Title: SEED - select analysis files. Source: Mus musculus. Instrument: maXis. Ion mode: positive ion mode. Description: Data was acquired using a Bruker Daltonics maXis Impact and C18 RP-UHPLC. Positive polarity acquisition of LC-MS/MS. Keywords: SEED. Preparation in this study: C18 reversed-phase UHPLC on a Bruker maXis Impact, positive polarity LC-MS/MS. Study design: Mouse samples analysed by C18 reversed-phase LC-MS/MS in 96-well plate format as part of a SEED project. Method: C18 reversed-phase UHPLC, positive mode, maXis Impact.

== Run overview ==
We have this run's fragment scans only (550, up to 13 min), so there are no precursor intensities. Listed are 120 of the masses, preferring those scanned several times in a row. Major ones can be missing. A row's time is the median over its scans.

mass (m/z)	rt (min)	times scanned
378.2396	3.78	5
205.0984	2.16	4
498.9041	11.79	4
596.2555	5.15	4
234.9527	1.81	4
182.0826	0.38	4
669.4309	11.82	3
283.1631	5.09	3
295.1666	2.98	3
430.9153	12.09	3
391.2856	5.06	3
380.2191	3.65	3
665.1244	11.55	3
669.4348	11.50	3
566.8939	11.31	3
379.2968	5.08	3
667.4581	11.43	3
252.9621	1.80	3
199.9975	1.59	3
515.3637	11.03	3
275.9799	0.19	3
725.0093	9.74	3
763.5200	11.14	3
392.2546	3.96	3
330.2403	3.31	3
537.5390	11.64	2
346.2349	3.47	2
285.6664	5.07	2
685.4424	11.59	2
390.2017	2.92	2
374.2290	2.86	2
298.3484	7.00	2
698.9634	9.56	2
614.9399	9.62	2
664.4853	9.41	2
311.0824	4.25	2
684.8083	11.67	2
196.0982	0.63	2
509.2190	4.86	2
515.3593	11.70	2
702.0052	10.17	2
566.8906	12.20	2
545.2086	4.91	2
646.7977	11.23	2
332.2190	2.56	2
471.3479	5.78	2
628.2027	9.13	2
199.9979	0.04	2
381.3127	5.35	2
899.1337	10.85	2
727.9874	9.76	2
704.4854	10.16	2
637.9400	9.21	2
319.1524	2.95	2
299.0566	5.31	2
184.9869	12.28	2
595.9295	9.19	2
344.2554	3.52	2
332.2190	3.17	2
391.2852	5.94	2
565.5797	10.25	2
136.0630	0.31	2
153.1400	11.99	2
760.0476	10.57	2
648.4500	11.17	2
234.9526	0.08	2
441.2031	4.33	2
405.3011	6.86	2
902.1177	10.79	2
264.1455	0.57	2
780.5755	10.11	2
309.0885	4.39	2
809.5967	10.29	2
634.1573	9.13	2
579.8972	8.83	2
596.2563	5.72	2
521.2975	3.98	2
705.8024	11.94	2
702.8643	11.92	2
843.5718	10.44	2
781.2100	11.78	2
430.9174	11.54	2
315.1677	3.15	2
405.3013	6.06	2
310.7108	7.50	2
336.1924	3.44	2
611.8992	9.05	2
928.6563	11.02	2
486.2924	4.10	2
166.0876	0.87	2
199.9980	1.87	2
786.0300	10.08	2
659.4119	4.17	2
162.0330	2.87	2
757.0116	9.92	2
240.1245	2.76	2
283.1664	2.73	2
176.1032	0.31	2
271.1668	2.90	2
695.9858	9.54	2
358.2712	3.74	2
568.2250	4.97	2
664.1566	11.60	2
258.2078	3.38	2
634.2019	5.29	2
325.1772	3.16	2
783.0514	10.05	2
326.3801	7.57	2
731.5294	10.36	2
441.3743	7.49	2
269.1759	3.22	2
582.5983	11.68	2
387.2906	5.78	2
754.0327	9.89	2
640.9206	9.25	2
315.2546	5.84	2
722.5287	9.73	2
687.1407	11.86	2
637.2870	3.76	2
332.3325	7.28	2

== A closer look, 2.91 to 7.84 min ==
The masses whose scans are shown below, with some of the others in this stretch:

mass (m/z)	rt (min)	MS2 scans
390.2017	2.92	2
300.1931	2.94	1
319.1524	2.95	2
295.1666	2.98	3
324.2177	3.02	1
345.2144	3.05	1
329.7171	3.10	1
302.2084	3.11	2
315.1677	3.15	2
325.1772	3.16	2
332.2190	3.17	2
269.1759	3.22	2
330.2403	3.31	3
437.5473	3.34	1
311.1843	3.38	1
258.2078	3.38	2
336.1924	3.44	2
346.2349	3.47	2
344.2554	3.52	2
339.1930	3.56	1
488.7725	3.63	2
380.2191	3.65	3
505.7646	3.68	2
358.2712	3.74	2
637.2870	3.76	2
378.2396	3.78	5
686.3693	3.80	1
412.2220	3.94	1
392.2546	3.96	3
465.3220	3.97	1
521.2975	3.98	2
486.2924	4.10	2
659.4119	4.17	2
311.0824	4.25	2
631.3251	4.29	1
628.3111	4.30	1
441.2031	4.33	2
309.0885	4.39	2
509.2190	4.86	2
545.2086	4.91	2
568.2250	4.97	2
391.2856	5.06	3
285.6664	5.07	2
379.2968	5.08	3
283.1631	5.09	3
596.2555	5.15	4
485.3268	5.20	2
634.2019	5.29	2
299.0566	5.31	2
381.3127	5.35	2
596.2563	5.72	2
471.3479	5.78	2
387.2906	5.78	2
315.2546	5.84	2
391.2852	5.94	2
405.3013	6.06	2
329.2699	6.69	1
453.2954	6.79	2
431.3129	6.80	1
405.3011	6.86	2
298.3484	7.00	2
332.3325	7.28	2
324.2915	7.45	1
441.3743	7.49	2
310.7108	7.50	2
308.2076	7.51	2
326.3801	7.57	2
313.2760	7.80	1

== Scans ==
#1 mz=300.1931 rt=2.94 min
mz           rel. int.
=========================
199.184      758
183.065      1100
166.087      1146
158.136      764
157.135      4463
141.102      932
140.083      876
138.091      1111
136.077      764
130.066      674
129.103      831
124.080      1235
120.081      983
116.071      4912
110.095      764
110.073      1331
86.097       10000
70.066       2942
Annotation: Likely formula C14H25N3O4 ([M+H]+, ion C14H26N3O4+). A better scan would help confirm this.
Fragment ions:
- m/z 70.066 C4H8N+
- m/z 86.097 C5H12N+
- m/z 110.073 C5H8N3+ (loss of C9H18O4)
- m/z 116.071 C5H10NO2+ (loss of C9H16N2O2)
- m/z 120.081 C8H10N+ (loss of C6H16N2O4)
- m/z 129.103 C6H13N2O+ (loss of C8H13NO3)
- m/z 130.066 C9H8N+
- m/z 136.077 C8H10NO+ (loss of C6H16N2O3)
- m/z 138.091 C8H12NO+ (loss of C6H14N2O3)
- m/z 140.083 C6H10N3O+ (loss of C8H16O3)
- m/z 141.102 C7H13N2O+ (loss of C7H13NO3)
- m/z 157.135 C8H17N2O+ (loss of C6H9NO3)
- m/z 166.087 C9H12NO2+ (loss of C5H14N2O2)
- m/z 199.184 C11H23N2O+ (loss of C3H3NO3)

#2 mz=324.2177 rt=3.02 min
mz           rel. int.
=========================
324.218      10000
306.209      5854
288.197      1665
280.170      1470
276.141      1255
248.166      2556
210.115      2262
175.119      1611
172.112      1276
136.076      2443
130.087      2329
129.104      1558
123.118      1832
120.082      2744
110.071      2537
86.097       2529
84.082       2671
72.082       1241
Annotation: Best ion formula, uncertain: C18H30NO4+.
Fragment ions:
- m/z 72.082 C4H10N+
- m/z 84.082 C5H10N+
- m/z 86.097 C5H12N+
- m/z 120.082 C8H10N+
- m/z 123.118 C9H15+
- m/z 130.087 C6H12NO2+ (loss of C12H18O2)
- m/z 136.076 C8H10NO+ (loss of C10H20O3)
- m/z 172.112 C12H14N+
- m/z 210.115 C11H16NO3+ (loss of C7H14O)
- m/z 248.166 C15H22NO2+ (loss of C3H8O2)
- m/z 288.197 C18H26NO2+ (loss of 2 H2O)
- m/z 306.209 C18H28NO3+ (loss of H2O)
- m/z 324.218 C18H30NO4+ precursor

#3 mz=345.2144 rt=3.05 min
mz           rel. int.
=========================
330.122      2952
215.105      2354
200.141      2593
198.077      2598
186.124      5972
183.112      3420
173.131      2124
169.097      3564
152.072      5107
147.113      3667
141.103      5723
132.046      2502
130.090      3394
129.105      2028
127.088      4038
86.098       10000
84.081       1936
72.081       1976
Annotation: Likely formula C15H28N4O5 ([M+H]+, ion C15H29N4O5+).
Ranked candidates for C15H28N4O5 [M+H]+:
- Asn-Val-Leu, CC(C)CC(NC(=O)C(NC(=O)C(N)CC(N)=O)C(C)C)C(=O)O, p=0.19
- Asn-Val-Ile, CCC(C)C(NC(=O)C(NC(=O)C(N)CC(N)=O)C(C)C)C(=O)O, p=0.05
- other, p=0.76
Fragment ions:
- m/z 72.081 C4H10N+
- m/z 84.081 C5H10N+
- m/z 86.098 C5H12N+
- m/z 127.088 C6H11N2O+
- m/z 132.046 C8H6NO+
- m/z 141.103 C7H13N2O+
- m/z 147.113 C6H15N2O2+ (loss of C9H14N2O3)
- m/z 152.072 C8H10NO2+ (loss of C7H19N3O3)
- m/z 169.097 C8H13N2O2+ (loss of C7H16N2O3)
- m/z 173.131 C8H17N2O2+ (loss of C7H12N2O3)
- m/z 183.112 C9H15N2O2+ (loss of C6H14N2O3)
- m/z 186.124 C8H16N3O2+ (loss of C7H13NO3)
- m/z 198.077 C9H12NO4+ (loss of C6H17N3O)
- m/z 200.141 C9H18N3O2+ (loss of C6H11NO3)
- m/z 215.105 C9H15N2O4+ (loss of C6H14N2O)

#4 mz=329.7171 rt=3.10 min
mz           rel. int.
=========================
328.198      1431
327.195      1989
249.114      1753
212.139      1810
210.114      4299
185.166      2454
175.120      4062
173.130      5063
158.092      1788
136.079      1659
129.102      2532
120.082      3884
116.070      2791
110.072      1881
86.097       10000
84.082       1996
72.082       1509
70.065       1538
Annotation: Fragments with one fitting formula: 120.082 C8H10N+, 116.070 C5H10NO2+, 86.097 C5H12N+, 84.082 C5H10N+, 72.082 C4H10N+, 70.065 C4H8N+. Formula: undetermined. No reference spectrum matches.

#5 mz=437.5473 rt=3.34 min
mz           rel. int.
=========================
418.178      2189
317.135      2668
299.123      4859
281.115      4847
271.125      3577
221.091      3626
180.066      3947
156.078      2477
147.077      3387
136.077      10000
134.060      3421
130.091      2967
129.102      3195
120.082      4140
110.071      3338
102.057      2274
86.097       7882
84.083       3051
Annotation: Fragments with one fitting formula: 102.057 C4H8NO2+, 86.097 C5H12N+, 84.083 C5H10N+. Formula: undetermined. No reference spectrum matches.

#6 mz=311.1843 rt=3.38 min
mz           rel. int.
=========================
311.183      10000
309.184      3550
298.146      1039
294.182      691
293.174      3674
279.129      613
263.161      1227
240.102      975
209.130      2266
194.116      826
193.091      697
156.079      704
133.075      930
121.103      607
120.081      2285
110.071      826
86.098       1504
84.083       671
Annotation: Losses from the precursor: H2O to 293.174. Fragments with one fitting formula: 121.103 C9H13+, 86.098 C5H12N+, 84.083 C5H10N+. Formula: undetermined. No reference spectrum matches.

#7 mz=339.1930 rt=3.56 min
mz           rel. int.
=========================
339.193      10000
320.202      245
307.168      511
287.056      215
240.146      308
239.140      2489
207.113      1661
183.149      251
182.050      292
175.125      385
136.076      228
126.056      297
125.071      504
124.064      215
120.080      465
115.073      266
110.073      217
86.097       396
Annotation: Best ion formula, uncertain: C17H27N2O5+.
Fragment ions:
- m/z 86.097 C5H12N+
- m/z 120.080 C8H10N+
- m/z 125.071 C6H9N2O+
- m/z 126.056 C6H8NO2+
- m/z 136.076 C8H10NO+
- m/z 175.125 C11H15N2+ (loss of C6H12O5)
- m/z 183.149 C10H19N2O+ (loss of C7H8O4)
- m/z 207.113 C11H15N2O2+ (loss of C6H12O3)
- m/z 239.140 C12H19N2O3+ (loss of C5H8O2)
- m/z 307.168 C16H23N2O4+ (loss of CH4O)
- m/z 339.193 C17H27N2O5+ precursor

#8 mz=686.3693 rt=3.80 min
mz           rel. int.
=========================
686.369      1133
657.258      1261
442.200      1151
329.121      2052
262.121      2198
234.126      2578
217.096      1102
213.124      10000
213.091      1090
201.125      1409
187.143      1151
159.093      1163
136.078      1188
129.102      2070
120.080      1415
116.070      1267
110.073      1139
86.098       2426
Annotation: Fragments with one fitting formula: 116.070 C5H10NO2+, 86.098 C5H12N+. Formula: undetermined. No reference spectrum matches.

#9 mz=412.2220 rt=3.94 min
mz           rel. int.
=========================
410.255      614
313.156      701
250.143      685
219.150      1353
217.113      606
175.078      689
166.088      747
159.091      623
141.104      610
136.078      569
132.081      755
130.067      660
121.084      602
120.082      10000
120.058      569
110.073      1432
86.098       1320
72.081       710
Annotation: Likely formula C23H29N3O4 ([M+H]+, ion C23H30N3O4+). A better scan would help confirm this.
Ranked candidates for C23H29N3O4 [M+H]+:
- Val-Phe-Phe, CC(C)C(N)C(=O)NC(Cc1ccccc1)C(=O)NC(Cc1ccccc1)C(=O)O, p=0.28
- other, p=0.72
Fragment ions:
- m/z 72.081 C4H10N+
- m/z 86.098 C5H12N+
- m/z 110.073 C5H8N3+
- m/z 120.082 C8H10N+
- m/z 130.067 C9H8N+
- m/z 132.081 C9H10N+
- m/z 136.078 C8H10NO+
- m/z 141.104 C7H13N2O+
- m/z 166.088 C9H12NO2+
- m/z 175.078 C11H11O2+
- m/z 219.150 C13H19N2O+ (loss of C10H11NO3)
- m/z 250.143 C14H20NO3+ (loss of C9H10N2O)
- m/z 313.156 C18H21N2O3+ (loss of C5H9NO)

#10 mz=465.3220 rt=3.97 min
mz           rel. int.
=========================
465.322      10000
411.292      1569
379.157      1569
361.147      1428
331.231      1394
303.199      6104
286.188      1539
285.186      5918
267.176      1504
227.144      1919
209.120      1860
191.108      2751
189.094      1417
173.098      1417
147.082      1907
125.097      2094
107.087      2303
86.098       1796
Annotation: Losses from the precursor: 3 H2O to 411.292. Fragments with one fitting formula: 107.087 C8H11+, 86.098 C5H12N+. Formula: undetermined. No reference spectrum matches.

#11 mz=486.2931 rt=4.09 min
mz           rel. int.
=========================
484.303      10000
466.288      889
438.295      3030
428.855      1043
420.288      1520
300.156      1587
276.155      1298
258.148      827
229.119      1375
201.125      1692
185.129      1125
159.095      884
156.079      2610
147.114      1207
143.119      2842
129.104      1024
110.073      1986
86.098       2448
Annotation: Best ion formula, uncertain: C22H40N5O7+. This spectrum alone may not be enough to confirm it.
Fragment ions:
- m/z 86.098 C5H12N+
- m/z 110.073 C5H8N3+
- m/z 129.104 C6H13N2O+
- m/z 143.119 C7H15N2O+
- m/z 147.114 C6H15N2O2+
- m/z 185.129 C9H17N2O2+
- m/z 201.125 C9H17N2O3+
- m/z 229.119 C10H17N2O4+
- m/z 258.148 C11H20N3O4+
- m/z 276.155 C11H22N3O5+
- m/z 420.288 C18H38N5O6+ (loss of C4H2O)

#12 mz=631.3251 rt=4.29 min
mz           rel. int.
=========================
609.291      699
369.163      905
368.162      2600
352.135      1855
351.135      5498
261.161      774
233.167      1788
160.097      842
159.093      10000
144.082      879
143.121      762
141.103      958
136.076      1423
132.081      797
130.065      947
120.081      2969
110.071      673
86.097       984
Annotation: Fragments with one fitting formula: 143.121 C7H15N2O+, 86.097 C5H12N+. Formula: undetermined. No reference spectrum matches.

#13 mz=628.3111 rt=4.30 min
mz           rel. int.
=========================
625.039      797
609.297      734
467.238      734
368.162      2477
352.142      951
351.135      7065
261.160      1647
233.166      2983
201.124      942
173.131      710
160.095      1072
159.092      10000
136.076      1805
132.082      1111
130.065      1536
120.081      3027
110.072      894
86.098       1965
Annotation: Best ion formula, uncertain: C27H46N7O8S+. This spectrum alone may not be enough to confirm it.
Fragment ions:
- m/z 86.098 C5H12N+
- m/z 110.072 C5H8N3+
- m/z 120.081 C8H10N+
- m/z 130.065 C9H8N+
- m/z 132.082 C9H10N+
- m/z 136.076 C8H10NO+
- m/z 159.092 C10H11N2+
- m/z 173.131 C8H17N2O2+
- m/z 201.124 C9H17N2O3+
- m/z 233.166 C14H21N2O+
- m/z 261.160 C15H21N2O2+

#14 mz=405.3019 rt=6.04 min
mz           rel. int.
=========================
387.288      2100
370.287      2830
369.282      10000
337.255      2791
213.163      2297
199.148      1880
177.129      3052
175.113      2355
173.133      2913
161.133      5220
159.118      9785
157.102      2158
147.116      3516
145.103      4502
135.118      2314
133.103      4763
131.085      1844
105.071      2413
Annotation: The ion is C25H41O4+. Class: Steroids and steroid derivatives.
Fragment ions:
- m/z 105.071 C8H9+
- m/z 131.085 C10H11+
- m/z 133.103 C10H13+
- m/z 135.118 C10H15+
- m/z 145.103 C11H13+
- m/z 147.116 C11H15+
- m/z 157.102 C12H13+
- m/z 159.118 C12H15+
- m/z 161.133 C12H17+
- m/z 173.133 C13H17+
- m/z 175.113 C12H15O+
- m/z 177.129 C12H17O+
- m/z 199.148 C15H19+
- m/z 213.163 C16H21+ (loss of C9H20O4)
- m/z 337.255 C24H33O+
- m/z 369.282 C25H37O2+ (loss of 2 H2O)

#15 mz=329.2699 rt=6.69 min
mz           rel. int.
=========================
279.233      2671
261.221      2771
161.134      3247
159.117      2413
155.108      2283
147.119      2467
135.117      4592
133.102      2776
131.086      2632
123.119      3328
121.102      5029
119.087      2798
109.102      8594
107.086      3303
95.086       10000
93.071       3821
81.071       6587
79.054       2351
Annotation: A weak lead: FA 18:1;O2 methyl ester, C19H36O4, [M+H]+.
Fragment ions:
- m/z 79.054 C6H7+
- m/z 81.071 C6H9+
- m/z 93.071 C7H9+
- m/z 95.086 C7H11+
- m/z 107.086 C8H11+
- m/z 109.102 C8H13+
- m/z 119.087 C9H11+
- m/z 121.102 C9H13+
- m/z 123.119 C9H15+
- m/z 131.086 C10H11+
- m/z 133.102 C10H13+
- m/z 135.117 C10H15+
- m/z 147.119 C11H15+
- m/z 155.108 C9H15O2+ (loss of C10H22O2)
- m/z 159.117 C12H15+
- m/z 161.134 C12H17+
- m/z 261.221 C18H29O+
- m/z 279.233 C18H31O2+

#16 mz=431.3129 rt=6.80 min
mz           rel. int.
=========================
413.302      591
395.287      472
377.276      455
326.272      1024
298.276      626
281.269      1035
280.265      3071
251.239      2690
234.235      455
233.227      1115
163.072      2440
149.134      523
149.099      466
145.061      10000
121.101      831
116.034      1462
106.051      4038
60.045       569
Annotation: Tentatively N-3-hydroxy-13-methyl-hexadecanoyl glycyl-serine, CC(C)CCCCCCCCCCCC(O)CC(=O)NCC(=O)NC(CO)C(=O)O or a related isomer (C22H42N2O6, [M+H]+). Class: Carboxylic acids and derivatives.
Fragment ions:
- m/z 60.045 C2H6NO+
- m/z 106.051 C3H8NO3+
- m/z 116.034 C4H6NO3+
- m/z 121.101 C9H13+
- m/z 145.061 C5H9N2O3+
- m/z 149.134 C11H17+
- m/z 163.072 C5H11N2O4+
- m/z 233.227 C17H29+ (loss of C5H14N2O6)
- m/z 251.239 C17H31O+ (loss of C5H12N2O5)
- m/z 280.265 C18H34NO+ (loss of C4H9NO5)
- m/z 298.276 C18H36NO2+ (loss of C4H7NO4)
- m/z 326.272 C19H36NO3+ (loss of C3H7NO3)
- m/z 413.302 C22H41N2O5+ (loss of H2O)

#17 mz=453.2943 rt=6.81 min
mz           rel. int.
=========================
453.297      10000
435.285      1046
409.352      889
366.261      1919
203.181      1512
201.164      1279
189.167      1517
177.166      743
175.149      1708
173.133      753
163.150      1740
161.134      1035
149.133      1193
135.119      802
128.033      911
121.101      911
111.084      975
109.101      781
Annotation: Elutes with scan 16, and the two masses fit one molecule, C22H42N2O6, as [M+H]+ there and [M+Na]+ here. Tentatively N-3-hydroxy-13-methyl-hexadecanoyl glycyl-serine, CC(C)CCCCCCCCCCCC(O)CC(=O)NCC(=O)NC(CO)C(=O)O or a related isomer (C22H42N2O6, [M+Na]+). Class: Carboxylic acids and derivatives. This ion alone may not settle the call.
Fragment ions:
- m/z 121.101 C9H13+
- m/z 128.033 C3H7NNaO3+
- m/z 135.119 C10H15+
- m/z 149.133 C11H17+
- m/z 161.134 C12H17+
- m/z 163.150 C12H19+
- m/z 175.149 C13H19+
- m/z 177.166 C13H21+
- m/z 189.167 C14H21+
- m/z 203.181 C15H23+
- m/z 366.261 C19H37NNaO4+ (loss of C3H5NO2)
- m/z 435.285 C22H40N2NaO5+ (loss of H2O)
- m/z 453.297 C22H42N2NaO6+ precursor

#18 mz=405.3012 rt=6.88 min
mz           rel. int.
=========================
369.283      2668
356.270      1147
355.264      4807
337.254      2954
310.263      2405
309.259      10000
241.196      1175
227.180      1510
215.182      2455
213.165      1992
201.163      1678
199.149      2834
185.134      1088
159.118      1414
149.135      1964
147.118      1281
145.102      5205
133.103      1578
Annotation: [M+H]+ of methyl (3alpha)-3-hydroxy-12-oxocholan-24-oate (C25H40O4); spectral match. C1CC(O)CC2CCC3C(CC(=O)C4(C)C(C(C)CCC(=O)OC)CCC34)C12C. Belongs to Lipids and lipid-like molecules / Steroids and steroid derivatives.
Fragment ions:
- m/z 133.103 C10H13+
- m/z 145.102 C11H13+
- m/z 147.118 C11H15+
- m/z 149.135 C11H17+
- m/z 159.118 C12H15+
- m/z 185.134 C14H17+
- m/z 199.149 C15H19+
- m/z 201.163 C15H21+
- m/z 213.165 C16H21+ (loss of C9H20O4)
- m/z 215.182 C16H23+ (loss of C9H18O4)
- m/z 227.180 C17H23+ (loss of C8H18O4)
- m/z 241.196 C18H25+ (loss of C7H16O4)
- m/z 309.259 C23H33+
- m/z 337.254 C24H33O+
- m/z 355.264 C24H35O2+
- m/z 369.283 C25H37O2+ (loss of 2 H2O)

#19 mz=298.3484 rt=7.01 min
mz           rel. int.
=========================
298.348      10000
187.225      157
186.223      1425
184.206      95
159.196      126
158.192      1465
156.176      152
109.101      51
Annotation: The ion is C20H44N+. Class: Organonitrogen compounds.
Fragment ions:
- m/z 156.176 C10H22N+ (loss of C10H22)
- m/z 158.192 C10H24N+ (loss of C10H20)
- m/z 184.206 C12H26N+ (loss of C8H18)
- m/z 186.223 C12H28N+ (loss of C8H16)
- m/z 298.348 C20H44N+ precursor

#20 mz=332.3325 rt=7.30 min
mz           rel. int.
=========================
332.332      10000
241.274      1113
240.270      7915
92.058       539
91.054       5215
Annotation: [M]+ of C23H42N: Benzyl-dimethyl-tetradecylammonium, CCCCCCCCCCCCCC[N+](C)(C)Cc1ccccc1, or an isomer much like it. Class: Benzene and substituted derivatives.
Fragment ions:
- m/z 91.054 C7H7+
- m/z 240.270 C16H34N+ (loss of C7H8)
- m/z 332.332 C23H42N+ precursor

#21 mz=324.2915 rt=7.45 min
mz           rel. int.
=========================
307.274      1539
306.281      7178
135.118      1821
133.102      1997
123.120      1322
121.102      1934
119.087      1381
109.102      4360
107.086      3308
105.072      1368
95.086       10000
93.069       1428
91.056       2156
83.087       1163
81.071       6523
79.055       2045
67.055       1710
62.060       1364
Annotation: Likely formula C20H37NO2 ([M+H]+, ion C20H38NO2+).
Fragment ions:
- m/z 62.060 C2H8NO+
- m/z 67.055 C5H7+
- m/z 79.055 C6H7+
- m/z 81.071 C6H9+
- m/z 83.087 C6H11+
- m/z 91.056 C7H7+
- m/z 93.069 C7H9+
- m/z 95.086 C7H11+
- m/z 105.072 C8H9+
- m/z 107.086 C8H11+
- m/z 109.102 C8H13+
- m/z 119.087 C9H11+
- m/z 121.102 C9H13+
- m/z 133.102 C10H13+
- m/z 135.118 C10H15+ (loss of C10H23NO2)
- m/z 306.281 C20H36NO+ (loss of H2O)

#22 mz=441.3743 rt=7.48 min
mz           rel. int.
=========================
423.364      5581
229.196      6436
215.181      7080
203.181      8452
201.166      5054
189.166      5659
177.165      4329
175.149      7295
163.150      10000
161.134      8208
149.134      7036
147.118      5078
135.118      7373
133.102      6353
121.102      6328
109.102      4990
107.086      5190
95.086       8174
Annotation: C30H48O2, seen as [M+H]+. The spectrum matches Soyaspongenol C, CC1(C)C=CC2(C)CCC3(C)C(=CCC4C5(C)CCC(O)C(C)(CO)C5CCC43C)C2C1 (MSI level 2). Belongs to Prenol lipids.
Fragment ions:
- m/z 95.086 C7H11+
- m/z 107.086 C8H11+
- m/z 109.102 C8H13+
- m/z 121.102 C9H13+
- m/z 133.102 C10H13+
- m/z 135.118 C10H15+
- m/z 147.118 C11H15+
- m/z 149.134 C11H17+
- m/z 161.134 C12H17+
- m/z 163.150 C12H19+
- m/z 175.149 C13H19+
- m/z 177.165 C13H21+
- m/z 189.166 C14H21+
- m/z 201.166 C15H21+
- m/z 203.181 C15H23+
- m/z 215.181 C16H23+
- m/z 229.196 C17H25+
- m/z 423.364 C30H47O+ (loss of H2O)

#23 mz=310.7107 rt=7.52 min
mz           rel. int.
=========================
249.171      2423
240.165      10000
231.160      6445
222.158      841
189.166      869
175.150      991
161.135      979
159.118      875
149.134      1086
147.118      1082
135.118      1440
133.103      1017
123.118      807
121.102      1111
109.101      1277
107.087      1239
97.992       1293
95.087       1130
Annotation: Fragments with one fitting formula: 107.087 C8H11+, 95.087 C7H11+. Formula: undetermined. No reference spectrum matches.

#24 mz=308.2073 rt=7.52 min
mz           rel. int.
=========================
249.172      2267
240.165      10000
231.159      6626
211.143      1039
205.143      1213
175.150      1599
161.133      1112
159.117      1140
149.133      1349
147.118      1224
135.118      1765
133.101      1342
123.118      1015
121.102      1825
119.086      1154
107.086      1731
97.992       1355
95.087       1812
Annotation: Fragments with one fitting formula: 123.118 C9H15+, 95.087 C7H11+. Formula: undetermined. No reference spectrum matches.

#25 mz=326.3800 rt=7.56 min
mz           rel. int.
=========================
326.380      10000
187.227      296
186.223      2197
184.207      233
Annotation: [M]+ of C22H48N: Didecyl-dimethylammonium, CCCCCCCCCC[N+](C)(C)CCCCCCCCCC, or an isomer much like it. Class: Organonitrogen compounds.
Fragment ions:
- m/z 184.207 C12H26N+ (loss of C10H22)
- m/z 186.223 C12H28N+ (loss of C10H20)
- m/z 326.380 C22H48N+ precursor

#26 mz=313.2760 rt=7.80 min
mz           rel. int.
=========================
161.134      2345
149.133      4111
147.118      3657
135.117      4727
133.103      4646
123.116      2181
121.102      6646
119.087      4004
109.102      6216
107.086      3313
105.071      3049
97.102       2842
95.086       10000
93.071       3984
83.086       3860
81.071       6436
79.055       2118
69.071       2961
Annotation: Likely formula C19H36O3 ([M+H]+, ion C19H37O3+).
Fragment ions:
- m/z 69.071 C5H9+
- m/z 79.055 C6H7+
- m/z 81.071 C6H9+
- m/z 83.086 C6H11+
- m/z 93.071 C7H9+
- m/z 95.086 C7H11+
- m/z 97.102 C7H13+
- m/z 105.071 C8H9+
- m/z 107.086 C8H11+
- m/z 109.102 C8H13+
- m/z 119.087 C9H11+
- m/z 121.102 C9H13+
- m/z 123.116 C9H15+ (loss of C10H22O3)
- m/z 133.103 C10H13+
- m/z 135.117 C10H15+
- m/z 147.118 C11H15+
- m/z 149.133 C11H17+
- m/z 161.134 C12H17+

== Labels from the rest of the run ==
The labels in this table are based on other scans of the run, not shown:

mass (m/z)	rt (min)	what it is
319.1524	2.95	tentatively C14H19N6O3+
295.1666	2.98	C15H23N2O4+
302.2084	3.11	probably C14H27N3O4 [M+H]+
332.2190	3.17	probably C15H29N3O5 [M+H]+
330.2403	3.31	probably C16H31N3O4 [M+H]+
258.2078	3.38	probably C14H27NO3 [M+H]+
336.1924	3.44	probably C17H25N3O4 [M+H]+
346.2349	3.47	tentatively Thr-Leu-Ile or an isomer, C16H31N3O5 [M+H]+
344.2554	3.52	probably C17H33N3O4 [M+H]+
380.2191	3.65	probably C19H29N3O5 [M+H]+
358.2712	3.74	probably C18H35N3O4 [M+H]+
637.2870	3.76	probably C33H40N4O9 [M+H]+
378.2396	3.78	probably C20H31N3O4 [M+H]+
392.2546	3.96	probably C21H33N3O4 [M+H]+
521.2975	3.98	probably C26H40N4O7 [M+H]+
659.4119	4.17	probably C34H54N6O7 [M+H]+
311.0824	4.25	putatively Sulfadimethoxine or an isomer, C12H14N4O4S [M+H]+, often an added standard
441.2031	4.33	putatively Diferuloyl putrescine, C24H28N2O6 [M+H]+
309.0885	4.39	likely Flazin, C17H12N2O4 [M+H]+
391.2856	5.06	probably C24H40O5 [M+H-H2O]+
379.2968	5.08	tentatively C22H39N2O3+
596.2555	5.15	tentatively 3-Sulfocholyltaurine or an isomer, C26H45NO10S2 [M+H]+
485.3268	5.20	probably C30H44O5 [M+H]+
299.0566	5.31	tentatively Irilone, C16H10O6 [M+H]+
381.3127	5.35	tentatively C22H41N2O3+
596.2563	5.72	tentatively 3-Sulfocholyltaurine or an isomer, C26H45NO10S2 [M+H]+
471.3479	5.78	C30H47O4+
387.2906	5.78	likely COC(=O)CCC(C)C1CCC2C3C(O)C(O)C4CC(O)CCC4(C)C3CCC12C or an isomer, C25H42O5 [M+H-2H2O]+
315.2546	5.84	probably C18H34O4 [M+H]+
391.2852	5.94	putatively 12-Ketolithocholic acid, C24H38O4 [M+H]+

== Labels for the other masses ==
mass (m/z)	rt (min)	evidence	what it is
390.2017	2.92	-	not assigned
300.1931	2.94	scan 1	probably C14H25N3O4 [M+H]+
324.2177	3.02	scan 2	tentatively C18H30NO4+
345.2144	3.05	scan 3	probably C15H28N4O5 [M+H]+
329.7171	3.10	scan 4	not assigned
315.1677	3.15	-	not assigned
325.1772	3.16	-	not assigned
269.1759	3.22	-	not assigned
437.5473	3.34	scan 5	not assigned
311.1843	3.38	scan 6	not assigned
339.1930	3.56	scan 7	tentatively C17H27N2O5+
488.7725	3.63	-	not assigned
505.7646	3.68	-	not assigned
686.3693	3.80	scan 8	not assigned
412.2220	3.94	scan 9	probably C23H29N3O4 [M+H]+
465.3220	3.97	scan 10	not assigned
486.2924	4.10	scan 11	tentatively C22H40N5O7+
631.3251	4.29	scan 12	not assigned
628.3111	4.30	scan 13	tentatively C27H46N7O8S+
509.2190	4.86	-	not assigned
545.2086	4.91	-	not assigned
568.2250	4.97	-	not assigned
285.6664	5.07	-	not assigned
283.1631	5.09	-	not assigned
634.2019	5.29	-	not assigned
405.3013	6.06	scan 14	C25H41O4+
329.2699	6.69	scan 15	tentatively FA 18:1;O2 methyl ester, C19H36O4 [M+H]+
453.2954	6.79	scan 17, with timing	probably [M+Na]+ of the molecule that gives 431.3129 (C22H42N2O6)
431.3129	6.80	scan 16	tentatively N-3-hydroxy-13-methyl-hexadecanoyl glycyl-serine or an isomer, C22H42N2O6 [M+H]+
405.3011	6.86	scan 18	putatively methyl (3alpha)-3-hydroxy-12-oxocholan-24-oate, C25H40O4 [M+H]+
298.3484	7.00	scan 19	C20H44N+
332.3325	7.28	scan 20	Benzyl-dimethyl-tetradecylammonium or an isomer, C23H42N [M]+, usually a lab contaminant
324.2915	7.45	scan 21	probably C20H37NO2 [M+H]+
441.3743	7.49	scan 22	putatively Soyaspongenol C, C30H48O2 [M+H]+
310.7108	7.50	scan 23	not assigned
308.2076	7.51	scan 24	not assigned
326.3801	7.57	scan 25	Didecyl-dimethylammonium or an isomer, C22H48N [M]+, usually a lab contaminant
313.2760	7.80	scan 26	probably C19H36O3 [M+H]+

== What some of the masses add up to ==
- At 6.80 min, 2 masses probably come from one molecule, tentatively N-3-hydroxy-13-methyl-hexadecanoyl glycyl-serine or an isomer (C22H42N2O6): 431.3129 [M+H]+ and 453.2954 [M+Na]+.